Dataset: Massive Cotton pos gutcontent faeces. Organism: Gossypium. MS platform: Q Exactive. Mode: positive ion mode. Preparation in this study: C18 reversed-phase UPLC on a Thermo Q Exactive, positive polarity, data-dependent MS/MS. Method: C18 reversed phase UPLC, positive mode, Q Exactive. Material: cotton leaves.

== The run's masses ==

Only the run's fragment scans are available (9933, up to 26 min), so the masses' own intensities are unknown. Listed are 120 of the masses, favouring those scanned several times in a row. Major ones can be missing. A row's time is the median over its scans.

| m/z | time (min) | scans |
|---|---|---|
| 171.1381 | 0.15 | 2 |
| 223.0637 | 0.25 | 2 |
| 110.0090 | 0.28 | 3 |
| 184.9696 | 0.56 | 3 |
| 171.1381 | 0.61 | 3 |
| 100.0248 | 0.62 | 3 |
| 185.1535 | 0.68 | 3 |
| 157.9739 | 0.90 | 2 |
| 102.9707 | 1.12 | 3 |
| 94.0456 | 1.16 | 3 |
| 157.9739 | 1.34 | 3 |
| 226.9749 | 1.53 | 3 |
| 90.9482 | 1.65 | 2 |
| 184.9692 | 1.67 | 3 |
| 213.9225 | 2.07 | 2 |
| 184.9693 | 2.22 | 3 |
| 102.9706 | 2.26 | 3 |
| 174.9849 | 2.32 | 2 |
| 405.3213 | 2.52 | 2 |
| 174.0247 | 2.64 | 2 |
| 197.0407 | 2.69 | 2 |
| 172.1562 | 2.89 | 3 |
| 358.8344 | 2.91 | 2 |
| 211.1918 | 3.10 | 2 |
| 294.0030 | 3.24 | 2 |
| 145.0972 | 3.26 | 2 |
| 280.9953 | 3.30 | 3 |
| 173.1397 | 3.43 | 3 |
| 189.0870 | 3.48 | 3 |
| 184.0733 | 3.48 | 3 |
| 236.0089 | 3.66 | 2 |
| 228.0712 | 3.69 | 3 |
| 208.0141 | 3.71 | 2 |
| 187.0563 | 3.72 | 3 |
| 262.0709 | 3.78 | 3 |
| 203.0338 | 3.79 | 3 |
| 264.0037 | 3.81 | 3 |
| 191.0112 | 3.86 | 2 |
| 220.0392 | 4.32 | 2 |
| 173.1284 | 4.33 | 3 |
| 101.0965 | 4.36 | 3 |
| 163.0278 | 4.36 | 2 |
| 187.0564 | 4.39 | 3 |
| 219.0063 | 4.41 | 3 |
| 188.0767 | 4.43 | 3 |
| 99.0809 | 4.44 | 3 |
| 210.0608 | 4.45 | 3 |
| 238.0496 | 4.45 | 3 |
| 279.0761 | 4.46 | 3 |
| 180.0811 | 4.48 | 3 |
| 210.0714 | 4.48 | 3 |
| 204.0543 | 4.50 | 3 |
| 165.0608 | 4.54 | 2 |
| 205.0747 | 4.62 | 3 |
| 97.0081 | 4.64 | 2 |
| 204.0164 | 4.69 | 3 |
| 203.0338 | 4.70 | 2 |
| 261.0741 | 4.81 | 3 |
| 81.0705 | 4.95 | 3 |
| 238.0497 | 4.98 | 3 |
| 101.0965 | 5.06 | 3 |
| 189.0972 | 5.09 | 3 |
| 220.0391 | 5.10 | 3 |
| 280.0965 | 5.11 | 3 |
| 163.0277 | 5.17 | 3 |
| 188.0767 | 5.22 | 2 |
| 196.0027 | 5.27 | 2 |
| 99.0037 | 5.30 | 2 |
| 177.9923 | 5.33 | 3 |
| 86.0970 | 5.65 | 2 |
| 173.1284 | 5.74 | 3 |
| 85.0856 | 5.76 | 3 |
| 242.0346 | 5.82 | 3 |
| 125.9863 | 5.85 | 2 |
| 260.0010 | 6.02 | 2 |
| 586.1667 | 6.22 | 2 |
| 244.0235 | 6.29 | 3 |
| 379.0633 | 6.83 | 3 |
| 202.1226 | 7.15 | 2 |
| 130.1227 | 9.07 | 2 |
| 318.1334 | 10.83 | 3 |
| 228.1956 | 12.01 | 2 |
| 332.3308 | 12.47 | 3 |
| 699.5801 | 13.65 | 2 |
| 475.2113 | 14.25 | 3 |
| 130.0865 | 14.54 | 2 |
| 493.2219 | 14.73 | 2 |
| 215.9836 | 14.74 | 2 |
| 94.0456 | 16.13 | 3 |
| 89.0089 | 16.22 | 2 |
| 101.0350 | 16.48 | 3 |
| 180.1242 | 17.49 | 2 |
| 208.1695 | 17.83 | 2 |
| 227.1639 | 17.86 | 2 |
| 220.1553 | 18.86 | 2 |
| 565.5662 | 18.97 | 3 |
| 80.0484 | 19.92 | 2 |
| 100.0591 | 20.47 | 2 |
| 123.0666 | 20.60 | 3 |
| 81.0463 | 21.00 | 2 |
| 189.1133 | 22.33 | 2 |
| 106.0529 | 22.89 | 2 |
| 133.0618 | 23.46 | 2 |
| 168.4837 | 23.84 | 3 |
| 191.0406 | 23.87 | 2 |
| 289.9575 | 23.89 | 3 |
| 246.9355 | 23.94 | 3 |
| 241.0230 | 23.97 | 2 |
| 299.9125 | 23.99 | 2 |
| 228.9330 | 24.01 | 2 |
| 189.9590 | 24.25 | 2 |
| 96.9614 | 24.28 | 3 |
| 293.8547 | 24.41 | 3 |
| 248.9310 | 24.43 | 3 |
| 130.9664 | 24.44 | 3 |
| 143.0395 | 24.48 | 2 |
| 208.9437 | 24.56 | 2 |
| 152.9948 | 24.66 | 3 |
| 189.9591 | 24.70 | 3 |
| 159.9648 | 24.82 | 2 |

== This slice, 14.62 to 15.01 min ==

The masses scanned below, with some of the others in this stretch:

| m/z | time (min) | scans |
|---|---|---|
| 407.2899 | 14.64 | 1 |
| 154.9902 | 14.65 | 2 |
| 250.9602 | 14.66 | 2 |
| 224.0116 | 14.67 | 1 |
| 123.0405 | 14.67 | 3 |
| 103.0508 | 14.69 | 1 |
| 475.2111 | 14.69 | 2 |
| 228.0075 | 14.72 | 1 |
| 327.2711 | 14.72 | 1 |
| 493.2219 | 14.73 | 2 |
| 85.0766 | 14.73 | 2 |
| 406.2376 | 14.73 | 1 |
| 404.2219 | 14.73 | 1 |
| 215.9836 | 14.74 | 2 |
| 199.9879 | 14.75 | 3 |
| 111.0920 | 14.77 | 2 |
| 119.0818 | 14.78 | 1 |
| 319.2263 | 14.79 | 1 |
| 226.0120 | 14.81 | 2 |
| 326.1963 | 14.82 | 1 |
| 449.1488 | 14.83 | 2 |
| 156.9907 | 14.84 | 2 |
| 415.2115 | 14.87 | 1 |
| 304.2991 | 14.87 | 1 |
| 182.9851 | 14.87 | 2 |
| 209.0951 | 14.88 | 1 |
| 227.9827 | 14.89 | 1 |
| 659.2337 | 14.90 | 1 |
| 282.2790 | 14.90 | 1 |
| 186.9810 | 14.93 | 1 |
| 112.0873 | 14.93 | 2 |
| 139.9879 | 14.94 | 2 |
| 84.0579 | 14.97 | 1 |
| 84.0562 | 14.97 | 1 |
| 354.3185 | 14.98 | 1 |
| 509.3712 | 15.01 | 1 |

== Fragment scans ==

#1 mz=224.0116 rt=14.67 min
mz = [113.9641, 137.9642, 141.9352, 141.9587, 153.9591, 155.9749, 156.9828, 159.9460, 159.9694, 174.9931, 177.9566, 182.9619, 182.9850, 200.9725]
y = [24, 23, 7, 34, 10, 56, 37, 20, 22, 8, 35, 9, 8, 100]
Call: Reads as inorganic or metal-containing ion.

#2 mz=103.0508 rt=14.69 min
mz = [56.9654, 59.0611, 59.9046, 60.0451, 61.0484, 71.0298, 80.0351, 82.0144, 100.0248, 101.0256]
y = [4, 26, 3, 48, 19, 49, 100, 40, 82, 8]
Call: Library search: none. No formula scored well. Losses from the precursor: HNCO to 60.0451, CO2 to 59.0611. By mass alone: 60.0451 C2H6NO+, 59.0611 C2H7N2+.

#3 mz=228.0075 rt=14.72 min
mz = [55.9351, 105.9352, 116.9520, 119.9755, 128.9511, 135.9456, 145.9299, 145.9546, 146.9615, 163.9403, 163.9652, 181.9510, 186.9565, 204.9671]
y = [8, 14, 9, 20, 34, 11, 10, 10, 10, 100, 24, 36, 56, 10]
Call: Reads as inorganic or metal-containing ion.

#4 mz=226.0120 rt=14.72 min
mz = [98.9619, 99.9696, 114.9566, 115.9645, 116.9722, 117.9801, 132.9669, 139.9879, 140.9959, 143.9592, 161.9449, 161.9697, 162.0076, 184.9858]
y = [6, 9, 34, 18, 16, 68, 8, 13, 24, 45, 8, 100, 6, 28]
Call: Reads as inorganic or metal-containing ion.

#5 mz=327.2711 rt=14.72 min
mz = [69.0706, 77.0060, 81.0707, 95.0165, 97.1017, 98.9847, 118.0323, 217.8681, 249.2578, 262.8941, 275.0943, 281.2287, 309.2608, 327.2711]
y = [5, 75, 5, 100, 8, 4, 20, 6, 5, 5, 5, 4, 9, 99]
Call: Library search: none. No formula scored well. By mass alone: 97.1017 C7H13+, 69.0706 C5H9+.

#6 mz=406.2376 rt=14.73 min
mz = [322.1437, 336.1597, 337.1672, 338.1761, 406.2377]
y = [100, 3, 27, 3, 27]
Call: The ion is C26H32NO3+.

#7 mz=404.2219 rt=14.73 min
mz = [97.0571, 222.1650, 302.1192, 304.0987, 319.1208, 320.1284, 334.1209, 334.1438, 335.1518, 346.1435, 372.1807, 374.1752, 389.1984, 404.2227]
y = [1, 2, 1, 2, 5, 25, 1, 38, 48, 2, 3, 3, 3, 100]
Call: Ion formula probably C26H30NO3+.
Peak assignments: m/z 319.1208 C20H17NO3+• | m/z 320.1284 C20H18NO3+ loss of C6H12 | m/z 334.1438 C21H20NO3+ loss of C5H10 | m/z 335.1518 C21H21NO3+• | m/z 374.1752 C24H24NO3+ loss of C2H6 | m/z 404.2227 precursor
Candidates for C26H29NO3 [M+H]+, with the chance of each: COc1cc(-c2c(C)cc(-c3ccc(O)cc3)c(C)c2N)ccc1OCC=C(C)C: 13% | other: 87%

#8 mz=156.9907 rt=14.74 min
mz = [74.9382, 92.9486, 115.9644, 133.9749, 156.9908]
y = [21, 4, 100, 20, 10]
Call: Reads as inorganic or metal-containing ion.

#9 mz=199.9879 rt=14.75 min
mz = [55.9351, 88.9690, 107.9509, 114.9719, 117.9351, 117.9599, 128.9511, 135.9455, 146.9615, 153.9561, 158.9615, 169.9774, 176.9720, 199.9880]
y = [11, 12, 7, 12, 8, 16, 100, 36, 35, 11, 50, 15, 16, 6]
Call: Reads as inorganic or metal-containing ion.

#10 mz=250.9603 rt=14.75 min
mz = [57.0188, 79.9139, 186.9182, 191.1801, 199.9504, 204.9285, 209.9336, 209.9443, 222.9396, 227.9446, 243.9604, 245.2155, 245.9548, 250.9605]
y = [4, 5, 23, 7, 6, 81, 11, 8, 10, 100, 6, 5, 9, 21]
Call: Reads as inorganic or metal-containing ion.

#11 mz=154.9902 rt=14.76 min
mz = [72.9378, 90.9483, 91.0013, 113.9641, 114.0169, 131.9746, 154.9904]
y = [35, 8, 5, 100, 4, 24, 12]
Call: Reads as inorganic or metal-containing ion.

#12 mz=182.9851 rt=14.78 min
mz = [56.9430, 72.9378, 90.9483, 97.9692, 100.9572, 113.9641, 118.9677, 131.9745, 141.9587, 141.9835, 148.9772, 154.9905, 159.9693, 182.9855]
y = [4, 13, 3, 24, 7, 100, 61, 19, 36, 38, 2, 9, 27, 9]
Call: Probably not a sample metabolite as such: iron adduct ion, FeC5H7N2O2+.

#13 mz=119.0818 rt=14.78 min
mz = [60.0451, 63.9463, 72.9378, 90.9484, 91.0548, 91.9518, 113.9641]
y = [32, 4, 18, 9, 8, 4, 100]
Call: Ion formula probably C4H11N2O2+. Some main peaks are unassigned, so the spectrum may be mixed.

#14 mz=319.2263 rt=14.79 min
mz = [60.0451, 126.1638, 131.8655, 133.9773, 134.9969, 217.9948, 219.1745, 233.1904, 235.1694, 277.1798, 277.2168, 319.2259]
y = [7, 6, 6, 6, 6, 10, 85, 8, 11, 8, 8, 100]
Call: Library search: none. Tentative formulas, best first: C20H31O3+ 0.72. If C20H31O3+: assigned ions: 277.2168 C18H29O2+, 235.1694 C15H23O2+, 233.1904 C16H25O+, 219.1745 C15H23O+.

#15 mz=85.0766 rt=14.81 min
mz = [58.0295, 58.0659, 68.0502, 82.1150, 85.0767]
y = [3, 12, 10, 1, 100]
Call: C4H9N2+; most likely C4H8N2 as [M+H]+. No structure assigned.
Peak assignments: m/z 58.0659 C3H8N+ loss of HCN | m/z 68.0502 C4H6N+ loss of NH3 | m/z 85.0767 precursor

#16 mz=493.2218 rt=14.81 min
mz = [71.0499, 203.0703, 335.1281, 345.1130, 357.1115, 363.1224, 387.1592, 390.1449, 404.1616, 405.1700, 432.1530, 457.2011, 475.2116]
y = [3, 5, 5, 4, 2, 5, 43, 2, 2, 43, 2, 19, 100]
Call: Ion formula probably C29H33O7+.
Peak assignments: m/z 203.0703 C12H11O3+ | m/z 335.1281 C21H19O4+ | m/z 387.1592 C25H23O4+ | m/z 405.1700 C25H25O5+ loss of C4H8O2 | m/z 457.2011 C29H29O5+ loss of 2 H2O | m/z 475.2116 C29H31O6+ loss of H2O

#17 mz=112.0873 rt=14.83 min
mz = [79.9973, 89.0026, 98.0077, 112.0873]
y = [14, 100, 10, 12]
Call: C5H10N3+; most likely C5H9N3 as [M+H]+. No structure assigned. Some main peaks are unassigned, so the spectrum may be mixed.

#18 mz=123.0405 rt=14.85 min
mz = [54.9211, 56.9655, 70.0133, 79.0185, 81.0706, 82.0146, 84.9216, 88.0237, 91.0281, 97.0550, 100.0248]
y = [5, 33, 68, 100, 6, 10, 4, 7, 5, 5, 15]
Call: Probably not a sample metabolite as such: magnesium adduct ion, MgC4H7N2O+.

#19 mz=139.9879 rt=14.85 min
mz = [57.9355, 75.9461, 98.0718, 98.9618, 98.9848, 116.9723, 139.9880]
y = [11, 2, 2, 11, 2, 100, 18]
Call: Probably not a sample metabolite as such: nickel adduct ion, NiC4H6N2+.

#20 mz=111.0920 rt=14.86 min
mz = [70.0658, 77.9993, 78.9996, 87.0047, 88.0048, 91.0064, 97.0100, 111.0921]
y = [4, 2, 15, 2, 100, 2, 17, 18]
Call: Ion formula probably C6H11N2+. This spectrum alone may not be enough to confirm it. Some main peaks are unassigned, so the spectrum may be mixed.

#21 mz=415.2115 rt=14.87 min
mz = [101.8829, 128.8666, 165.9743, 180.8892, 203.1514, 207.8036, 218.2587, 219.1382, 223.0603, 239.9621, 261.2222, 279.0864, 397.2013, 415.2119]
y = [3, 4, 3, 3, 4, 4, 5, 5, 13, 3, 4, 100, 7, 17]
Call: Ion formula probably C24H31O6+.
Peak assignments: m/z 219.1382 C14H19O2+ | m/z 223.0603 C11H11O5+ | m/z 279.0864 C14H15O6+ | m/z 397.2013 C24H29O5+ loss of H2O | m/z 415.2119 precursor

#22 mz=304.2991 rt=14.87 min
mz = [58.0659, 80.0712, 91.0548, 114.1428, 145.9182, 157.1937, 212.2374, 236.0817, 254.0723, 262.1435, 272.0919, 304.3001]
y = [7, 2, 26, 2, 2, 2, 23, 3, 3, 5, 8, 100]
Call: The ion is C21H38N+. Likely class: Benzene and substituted derivatives. A better scan would help confirm this.
Peak assignments: m/z 58.0659 C3H8N+ | m/z 91.0548 C7H7+ | m/z 212.2374 C14H30N+ loss of C7H8 | m/z 304.3001 precursor

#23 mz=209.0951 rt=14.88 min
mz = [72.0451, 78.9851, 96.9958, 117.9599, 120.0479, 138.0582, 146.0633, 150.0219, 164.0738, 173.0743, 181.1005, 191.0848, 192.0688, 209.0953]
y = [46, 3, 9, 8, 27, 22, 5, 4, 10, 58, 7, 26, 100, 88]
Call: Ion formula probably C7H17N2O3S+. This spectrum alone may not be enough to confirm it.
Peak assignments: m/z 72.0451 C3H6NO+ | m/z 96.9958 CH5O3S+ | m/z 120.0479 C4H10NOS+ loss of C3H7NO2 | m/z 138.0582 C4H12NO2S+ loss of C3H5NO | m/z 146.0633 C6H12NOS+ loss of CH5NO2 | m/z 164.0738 C6H14NO2S+ loss of CH3NO | m/z 173.0743 C7H13N2OS+ loss of 2 H2O | m/z 181.1005 C6H17N2O2S+ loss of CO | m/z 191.0848 C7H15N2O2S+ loss of H2O | m/z 192.0688 C7H14NO3S+ loss of NH3 | m/z 209.0953 precursor

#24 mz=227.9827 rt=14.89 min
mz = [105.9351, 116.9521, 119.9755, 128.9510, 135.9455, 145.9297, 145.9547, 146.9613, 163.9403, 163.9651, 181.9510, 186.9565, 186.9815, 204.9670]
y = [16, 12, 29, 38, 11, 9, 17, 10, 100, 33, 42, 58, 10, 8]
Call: Reads as inorganic or metal-containing ion.

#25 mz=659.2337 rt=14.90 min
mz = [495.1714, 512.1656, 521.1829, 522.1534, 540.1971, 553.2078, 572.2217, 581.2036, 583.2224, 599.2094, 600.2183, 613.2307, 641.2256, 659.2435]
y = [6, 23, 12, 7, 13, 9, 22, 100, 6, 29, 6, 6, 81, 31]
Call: Tentatively Cc1c(CCC(=O)O)c2cc3[nH]c(cc4nc(cc5nc(cc1[nH]2)C(=O)C5(C)CC(=O)O)C(=O)C4(C)CC(=O)O)c(C)c3CCC(=O)O (C34H34N4O10, [M+H]+).
Peak assignments: m/z 495.1714 C33H23N2O3+ | m/z 522.1534 C26H24N3O9+ | m/z 581.2036 C32H29N4O7+ loss of C2H6O3 | m/z 613.2307 C33H33N4O8+ loss of CH2O2 | m/z 641.2256 C34H33N4O9+ loss of H2O | m/z 659.2435 precursor
Candidates for C34H34N4O10 [M+H]+, with the chance of each: Cc1c(CCC(=O)O)c2cc3[nH]c(cc4nc(cc5nc(cc1[nH]2)C(=O)C5(C)CC(=O)O)C(=O)C4(C)CC(=O)O)c(C)c3CCC(=O)O: 69% | other: 31%

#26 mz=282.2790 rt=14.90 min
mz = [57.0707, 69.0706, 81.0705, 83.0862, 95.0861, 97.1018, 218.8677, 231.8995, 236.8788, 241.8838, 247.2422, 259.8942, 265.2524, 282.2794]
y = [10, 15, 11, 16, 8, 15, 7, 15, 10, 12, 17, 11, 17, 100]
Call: Likely the lipid FA 18:1 amide (C18H35NO, [M+H]+).
Peak assignments: m/z 57.0707 C4H9+ | m/z 69.0706 C5H9+ | m/z 81.0705 C6H9+ | m/z 83.0862 C6H11+ | m/z 95.0861 C7H11+ | m/z 97.1018 C7H13+ | m/z 247.2422 C18H31+ loss of H2O + NH3 | m/z 282.2794 precursor

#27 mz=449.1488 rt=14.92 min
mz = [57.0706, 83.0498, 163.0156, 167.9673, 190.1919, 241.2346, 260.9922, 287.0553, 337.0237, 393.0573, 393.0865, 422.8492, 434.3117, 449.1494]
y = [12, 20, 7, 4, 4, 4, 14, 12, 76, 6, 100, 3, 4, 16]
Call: Ion formula probably C19H31O8P2+.
Peak assignments: m/z 57.0706 C4H9+ | m/z 83.0498 C5H7O+ | m/z 163.0156 C5H8O4P+ | m/z 393.0865 C15H23O8P2+ loss of C4H8 | m/z 449.1494 precursor
Candidates for C19H30O8P2 [M+H]+, with the chance of each: CC(C)(C)c1ccc(OP2(=O)OCC3(COP(=O)(O)OC3)CO2)c(C(C)(C)C)c1: 51% | other: 49%

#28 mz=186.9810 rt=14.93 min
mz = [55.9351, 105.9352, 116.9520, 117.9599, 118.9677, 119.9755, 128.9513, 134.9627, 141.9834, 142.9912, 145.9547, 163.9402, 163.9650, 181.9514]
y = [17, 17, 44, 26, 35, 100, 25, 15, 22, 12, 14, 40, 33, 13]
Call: Reads as inorganic or metal-containing ion.

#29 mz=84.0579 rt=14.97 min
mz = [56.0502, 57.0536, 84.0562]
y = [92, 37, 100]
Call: C3H6N3+; most likely C3H5N3 as [M+H]+. No structure assigned.

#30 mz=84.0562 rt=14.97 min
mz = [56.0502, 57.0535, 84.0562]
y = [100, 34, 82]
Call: C3H6N3+; most likely C3H5N3 as [M+H]+. No structure assigned.

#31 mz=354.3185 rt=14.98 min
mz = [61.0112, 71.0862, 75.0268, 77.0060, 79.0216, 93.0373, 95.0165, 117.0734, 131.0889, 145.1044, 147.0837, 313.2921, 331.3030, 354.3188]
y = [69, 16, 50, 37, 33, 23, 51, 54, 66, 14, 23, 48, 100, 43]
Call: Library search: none. No formula scored well. By mass alone: 71.0862 C5H11+.

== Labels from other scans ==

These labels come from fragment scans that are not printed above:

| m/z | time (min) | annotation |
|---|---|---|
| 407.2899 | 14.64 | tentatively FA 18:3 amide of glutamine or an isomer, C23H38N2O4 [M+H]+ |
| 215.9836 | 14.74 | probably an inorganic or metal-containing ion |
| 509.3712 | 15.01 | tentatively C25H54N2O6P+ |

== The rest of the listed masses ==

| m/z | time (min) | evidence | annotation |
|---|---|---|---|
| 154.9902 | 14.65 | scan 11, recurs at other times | probably an inorganic or metal-containing ion (perhaps background, or a peak's tail) |
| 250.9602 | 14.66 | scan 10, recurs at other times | probably an inorganic or metal-containing ion (perhaps background, or a peak's tail) |
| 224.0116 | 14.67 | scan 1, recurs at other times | probably an inorganic or metal-containing ion (perhaps background, or a peak's tail) |
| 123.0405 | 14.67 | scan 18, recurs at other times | probably a magnesium adduct ion (perhaps background, or a peak's tail) |
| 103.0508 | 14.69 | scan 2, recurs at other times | unknown (perhaps background, or a peak's tail) |
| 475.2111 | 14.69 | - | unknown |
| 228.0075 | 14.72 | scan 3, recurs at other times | probably an inorganic or metal-containing ion (perhaps background, or a peak's tail) |
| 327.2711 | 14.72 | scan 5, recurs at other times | unknown (perhaps background, or a peak's tail) |
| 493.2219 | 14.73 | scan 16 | tentatively C29H33O7+ |
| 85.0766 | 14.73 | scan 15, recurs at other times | probably C4H8N2 [M+H]+ (perhaps background, or a peak's tail) |
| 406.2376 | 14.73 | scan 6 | probably C26H32NO3+ |
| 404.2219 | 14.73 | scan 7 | tentatively C26H30NO3+ |
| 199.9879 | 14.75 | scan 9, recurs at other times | probably an inorganic or metal-containing ion (perhaps background, or a peak's tail) |
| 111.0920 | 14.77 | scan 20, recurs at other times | tentatively C6H11N2+ (the spectrum may be mixed) (perhaps background, or a peak's tail) |
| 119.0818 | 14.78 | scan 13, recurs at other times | tentatively C4H11N2O2+ (the spectrum may be mixed) (perhaps background, or a peak's tail) |
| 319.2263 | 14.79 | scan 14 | unknown |
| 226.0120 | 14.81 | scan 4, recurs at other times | probably an inorganic or metal-containing ion (perhaps background, or a peak's tail) |
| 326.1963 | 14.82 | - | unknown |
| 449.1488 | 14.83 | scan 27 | tentatively C19H31O8P2+ |
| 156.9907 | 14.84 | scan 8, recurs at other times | probably an inorganic or metal-containing ion (perhaps background, or a peak's tail) |
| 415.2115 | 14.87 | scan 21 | tentatively C24H31O6+ |
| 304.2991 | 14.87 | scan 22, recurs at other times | probably C21H38N+ (perhaps background, or a peak's tail) |
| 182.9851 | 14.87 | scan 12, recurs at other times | probably an iron adduct ion (perhaps background, or a peak's tail) |
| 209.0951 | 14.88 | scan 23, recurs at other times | tentatively C7H17N2O3S+ (perhaps background, or a peak's tail) |
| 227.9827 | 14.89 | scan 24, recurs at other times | probably an inorganic or metal-containing ion (perhaps background, or a peak's tail) |
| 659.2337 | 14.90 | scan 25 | tentatively Cc1c(CCC(=O)O)c2cc3[nH]c(cc4nc(cc5nc(cc1[nH]2)C(=O)C5(C)CC(=O)O)C(=O)C4(C)CC(=O)O)c(C)c3CCC(=O)O, C34H34N4O10 [M+H]+ |
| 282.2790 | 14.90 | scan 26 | likely FA 18:1 amide, C18H35NO [M+H]+, usually a lab contaminant |
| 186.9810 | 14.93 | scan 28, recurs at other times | probably an inorganic or metal-containing ion (perhaps background, or a peak's tail) |
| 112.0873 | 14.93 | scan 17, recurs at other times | probably C5H9N3 [M+H]+ (the spectrum may be mixed) (perhaps background, or a peak's tail) |
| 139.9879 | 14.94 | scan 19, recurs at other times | probably a nickel adduct ion (perhaps background, or a peak's tail) |
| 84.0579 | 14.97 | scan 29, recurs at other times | probably C3H5N3 [M+H]+ (perhaps background, or a peak's tail) |
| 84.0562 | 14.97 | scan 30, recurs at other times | probably C3H5N3 [M+H]+ (perhaps background, or a peak's tail) |
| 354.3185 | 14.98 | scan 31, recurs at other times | unknown (perhaps background, or a peak's tail) |